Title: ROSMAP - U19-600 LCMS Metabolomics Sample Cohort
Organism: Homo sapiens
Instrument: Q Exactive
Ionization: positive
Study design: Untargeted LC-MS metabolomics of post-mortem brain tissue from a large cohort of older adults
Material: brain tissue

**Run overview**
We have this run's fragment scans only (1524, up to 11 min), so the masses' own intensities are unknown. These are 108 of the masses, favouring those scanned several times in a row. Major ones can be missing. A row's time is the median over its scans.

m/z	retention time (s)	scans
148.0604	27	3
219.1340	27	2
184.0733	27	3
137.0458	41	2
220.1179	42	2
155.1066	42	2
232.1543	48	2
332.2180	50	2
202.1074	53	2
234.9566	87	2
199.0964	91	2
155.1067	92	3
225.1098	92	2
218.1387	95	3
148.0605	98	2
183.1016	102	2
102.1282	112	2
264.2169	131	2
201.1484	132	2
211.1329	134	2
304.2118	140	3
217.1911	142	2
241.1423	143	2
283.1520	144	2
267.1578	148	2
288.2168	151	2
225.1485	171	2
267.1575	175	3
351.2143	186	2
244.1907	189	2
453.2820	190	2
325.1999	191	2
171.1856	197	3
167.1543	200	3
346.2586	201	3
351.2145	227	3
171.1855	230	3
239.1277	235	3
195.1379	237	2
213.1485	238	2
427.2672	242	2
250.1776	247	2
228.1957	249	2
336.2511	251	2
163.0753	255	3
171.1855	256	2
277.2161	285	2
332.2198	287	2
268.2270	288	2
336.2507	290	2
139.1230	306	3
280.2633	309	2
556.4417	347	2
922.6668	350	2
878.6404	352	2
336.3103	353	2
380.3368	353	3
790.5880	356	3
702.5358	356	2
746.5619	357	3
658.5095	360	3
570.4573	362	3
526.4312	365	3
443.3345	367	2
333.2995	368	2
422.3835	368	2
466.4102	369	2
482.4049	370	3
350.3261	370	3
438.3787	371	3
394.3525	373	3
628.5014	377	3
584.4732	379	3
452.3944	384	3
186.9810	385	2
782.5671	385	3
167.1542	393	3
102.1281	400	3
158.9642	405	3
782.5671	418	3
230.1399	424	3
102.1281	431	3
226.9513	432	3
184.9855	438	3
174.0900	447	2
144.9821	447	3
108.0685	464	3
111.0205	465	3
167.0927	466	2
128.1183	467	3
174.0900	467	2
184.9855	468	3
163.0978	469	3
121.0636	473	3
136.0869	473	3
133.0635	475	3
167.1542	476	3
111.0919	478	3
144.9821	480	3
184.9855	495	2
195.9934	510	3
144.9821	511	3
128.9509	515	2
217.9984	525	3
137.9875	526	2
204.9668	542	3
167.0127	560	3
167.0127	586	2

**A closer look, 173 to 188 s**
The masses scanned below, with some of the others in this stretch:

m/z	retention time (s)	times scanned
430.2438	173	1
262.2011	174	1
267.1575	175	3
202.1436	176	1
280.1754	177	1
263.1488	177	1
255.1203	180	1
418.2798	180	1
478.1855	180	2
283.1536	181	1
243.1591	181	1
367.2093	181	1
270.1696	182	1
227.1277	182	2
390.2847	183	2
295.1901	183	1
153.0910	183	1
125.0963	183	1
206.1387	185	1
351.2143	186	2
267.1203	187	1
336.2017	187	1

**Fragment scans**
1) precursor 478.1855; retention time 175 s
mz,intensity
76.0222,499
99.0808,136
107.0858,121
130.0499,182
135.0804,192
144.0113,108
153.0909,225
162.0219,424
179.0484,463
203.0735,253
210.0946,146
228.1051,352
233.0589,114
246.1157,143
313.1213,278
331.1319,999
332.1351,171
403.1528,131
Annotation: C19H32N3O9S+; most likely C19H31N3O9S as [M+H]+. No structure assigned. Confidence 0.98. Likely class: Carboxylic acids and derivatives.
Peak formulas, by exact mass: 228.1051 C11H18NO2S+; 210.0946 C11H16NOS+; 203.0735 C9H15O3S+; 179.0484 C5H11N2O3S+; 162.0219 C5H8NO3S+; 153.0909 C9H13O2+; 144.0113 C5H6NO2S+; 135.0804 C9H11O+; 130.0499 C5H8NO3+; 107.0858 C8H11+; 99.0808 C6H11O+; 76.0222 C2H6NS+
Structure candidates for C19H31N3O9S [M+H]+, most likely first: 5% CCCCCC(=O)C(CC(=O)O)SCC(NC(=O)CCC(N)C(=O)O)C(=O)NCC(=O)O (in silico); 4% NC(CCC(=O)NC(CSC1CC(=O)OC1CCCCCO)C(=O)NCC(=O)O)C(=O)O (in silico); 3% CCCCCC(=O)CC(SCC(NC(=O)CCC(N)C(=O)O)C(=O)NCC(=O)O)C(=O)O (in silico); 88% other

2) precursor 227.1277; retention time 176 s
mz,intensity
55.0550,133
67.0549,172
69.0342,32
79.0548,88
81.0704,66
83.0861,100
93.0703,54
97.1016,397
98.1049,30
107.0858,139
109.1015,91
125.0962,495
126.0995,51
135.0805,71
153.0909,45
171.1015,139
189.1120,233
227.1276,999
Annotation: Ion formula C12H19O4+; adduct and structure open. Confidence 1.00.
Peak formulas, by exact mass: 227.1276 C12H19O4+ (precursor); 189.1120 C9H17O4+ loss of C3H2; 171.1015 C9H15O3+ loss of C3H4O; 153.0909 C9H13O2+ loss of C3H6O2; 135.0805 C9H11O+ loss of C3H8O3; 125.0962 C8H13O+; 109.1015 C8H13+; 107.0858 C8H11+; 97.1016 C7H13+; 93.0703 C7H9+; 83.0861 C6H11+; 81.0704 C6H9+; 79.0548 C6H7+; 69.0342 C4H5O+; 67.0549 C5H7+; 55.0550 C4H7+

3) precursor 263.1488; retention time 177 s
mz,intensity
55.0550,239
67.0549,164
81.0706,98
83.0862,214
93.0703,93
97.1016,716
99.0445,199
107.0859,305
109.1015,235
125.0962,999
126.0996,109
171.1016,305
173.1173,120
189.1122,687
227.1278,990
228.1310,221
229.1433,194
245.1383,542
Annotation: Tentative: MG 9:1;O2 (C12H22O6, [M+H]+). Compound class: monoacylglycerol.
Peak formulas, by exact mass: 245.1383 C12H21O5+ loss of H2O; 227.1278 C12H19O4+ loss of 2 H2O; 189.1122 C9H17O4+ loss of C3H6O2; 171.1016 C9H15O3+ loss of C3H8O3; 125.0962 C8H13O+; 109.1015 C8H13+; 107.0859 C8H11+; 97.1016 C7H13+; 93.0703 C7H9+; 83.0862 C6H11+; 81.0706 C6H9+; 67.0549 C5H7+; 55.0550 C4H7+

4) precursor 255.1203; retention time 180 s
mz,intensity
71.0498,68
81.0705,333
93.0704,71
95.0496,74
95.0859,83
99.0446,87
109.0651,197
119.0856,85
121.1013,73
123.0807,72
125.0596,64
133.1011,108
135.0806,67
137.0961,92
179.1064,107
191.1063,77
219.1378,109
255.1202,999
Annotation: C11H20NaO5+; most likely C11H20O5 as [M+Na]+. No structure assigned. This scan alone may not settle the call. Confidence 0.75.
Peak formulas, by exact mass: 255.1202 C11H20NaO5+ (precursor); 179.1064 C11H15O2+; 137.0961 C9H13O+; 135.0806 C9H11O+; 133.1011 C10H13+; 125.0596 C7H9O2+; 123.0807 C8H11O+; 121.1013 C9H13+; 119.0856 C9H11+; 109.0651 C7H9O+; 99.0446 C5H7O2+; 95.0859 C7H11+; 95.0496 C6H7O+; 93.0704 C7H9+; 81.0705 C6H9+; 71.0498 C4H7O+

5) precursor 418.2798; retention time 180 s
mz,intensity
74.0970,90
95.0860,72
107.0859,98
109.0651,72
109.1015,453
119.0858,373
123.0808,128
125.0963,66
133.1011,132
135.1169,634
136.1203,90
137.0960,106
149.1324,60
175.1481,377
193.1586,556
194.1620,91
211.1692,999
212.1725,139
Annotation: C21H40NO7+; most likely C21H36O7 as [M+NH4]+. No structure assigned. Confidence 0.88.
Peak formulas, by exact mass: 211.1692 C13H23O2+; 193.1586 C13H21O+; 175.1481 C13H19+; 149.1324 C11H17+; 137.0960 C9H13O+; 135.1169 C10H15+; 133.1011 C10H13+; 125.0963 C8H13O+; 123.0808 C8H11O+; 119.0858 C9H11+; 109.1015 C8H13+; 109.0651 C7H9O+; 107.0859 C8H11+; 95.0860 C7H11+

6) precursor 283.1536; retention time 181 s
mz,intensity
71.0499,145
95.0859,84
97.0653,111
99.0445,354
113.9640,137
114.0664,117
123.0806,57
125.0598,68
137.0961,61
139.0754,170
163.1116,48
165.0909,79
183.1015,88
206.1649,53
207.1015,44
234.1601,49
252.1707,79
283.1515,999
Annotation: Mass differences fit C6H10O4 to 137.0961. By mass alone: 137.0961 C9H13O+, 125.0598 C7H9O2+, 123.0806 C8H11O+, 114.0664 C4H8N3O+, 99.0445 C5H7O2+, 97.0653 C6H9O+, 95.0859 C7H11+.

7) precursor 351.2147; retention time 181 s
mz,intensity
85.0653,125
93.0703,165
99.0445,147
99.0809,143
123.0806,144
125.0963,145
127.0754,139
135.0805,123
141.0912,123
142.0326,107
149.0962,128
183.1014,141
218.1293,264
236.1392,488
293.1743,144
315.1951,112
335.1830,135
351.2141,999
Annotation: Mass differences fit 2 H2O to 315.1951. By mass alone: 149.0962 C10H13O+, 141.0912 C8H13O2+, 135.0805 C9H11O+, 127.0754 C7H11O2+, 125.0963 C8H13O+, 123.0806 C8H11O+, 99.0809 C6H11O+, 99.0445 C5H7O2+, 93.0703 C7H9+, 85.0653 C5H9O+.

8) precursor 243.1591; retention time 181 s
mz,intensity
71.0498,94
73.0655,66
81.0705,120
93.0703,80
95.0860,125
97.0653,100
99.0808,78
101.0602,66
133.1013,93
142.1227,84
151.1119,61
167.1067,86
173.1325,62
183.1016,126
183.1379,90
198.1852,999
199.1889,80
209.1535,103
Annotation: C13H23O4+; most likely C13H22O4 as [M+H]+. No structure assigned. Much of the strong signal is not assigned to this ion.

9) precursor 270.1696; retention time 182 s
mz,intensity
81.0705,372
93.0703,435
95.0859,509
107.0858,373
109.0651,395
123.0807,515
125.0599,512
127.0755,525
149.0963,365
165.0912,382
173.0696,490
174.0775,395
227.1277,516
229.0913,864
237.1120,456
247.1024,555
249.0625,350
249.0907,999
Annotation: Tentative composition C14H24NO4+. Confidence 0.58.
Peak formulas, by exact mass: 227.1277 C12H19O4+ loss of C2H5N; 165.0912 C10H13O2+; 149.0963 C10H13O+; 127.0755 C7H11O2+; 125.0599 C7H9O2+; 123.0807 C8H11O+; 109.0651 C7H9O+; 107.0858 C8H11+; 95.0859 C7H11+; 93.0703 C7H9+; 81.0705 C6H9+

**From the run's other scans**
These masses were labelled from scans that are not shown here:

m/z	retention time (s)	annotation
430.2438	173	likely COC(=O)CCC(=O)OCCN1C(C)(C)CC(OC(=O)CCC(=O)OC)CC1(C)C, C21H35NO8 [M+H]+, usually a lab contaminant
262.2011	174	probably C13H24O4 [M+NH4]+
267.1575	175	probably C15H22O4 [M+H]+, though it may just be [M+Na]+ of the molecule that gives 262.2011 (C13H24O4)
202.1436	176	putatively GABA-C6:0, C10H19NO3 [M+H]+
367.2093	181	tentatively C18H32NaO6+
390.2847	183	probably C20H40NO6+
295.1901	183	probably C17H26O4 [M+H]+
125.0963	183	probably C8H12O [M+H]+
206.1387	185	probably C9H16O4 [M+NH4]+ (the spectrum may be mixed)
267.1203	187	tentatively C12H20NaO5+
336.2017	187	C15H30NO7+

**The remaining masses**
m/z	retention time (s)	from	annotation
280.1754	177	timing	probably [M+NH4]+ of the molecule that gives 263.1488 (tentatively MG 9:1;O2 or an isomer)
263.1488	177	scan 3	tentatively MG 9:1;O2 or an isomer, C12H22O6 [M+H]+
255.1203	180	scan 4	probably C11H20O5 [M+Na]+
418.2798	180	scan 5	probably C21H36O7 [M+NH4]+
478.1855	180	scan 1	probably C19H31N3O9S [M+H]+
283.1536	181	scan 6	unknown
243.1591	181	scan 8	probably C13H22O4 [M+H]+ (the spectrum may be mixed)
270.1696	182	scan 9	tentatively C14H24NO4+
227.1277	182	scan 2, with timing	probably [M+H-2H2O]+ of the molecule that gives 263.1488 (tentatively MG 9:1;O2 or an isomer)
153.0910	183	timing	probably [M+H-2H2O]+ of the molecule that gives 206.1387 (C9H16O4)
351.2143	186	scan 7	unknown

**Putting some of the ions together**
- At 177 s, 3 masses probably come from one molecule, tentatively MG 9:1;O2 or an isomer (C12H22O6): 263.1488 [M+H]+, 280.1754 [M+NH4]+ and 227.1277 [M+H-2H2O]+.
- At 185 s, 2 masses probably come from one molecule, C9H16O4: 206.1387 [M+NH4]+ and 153.0910 [M+H-2H2O]+.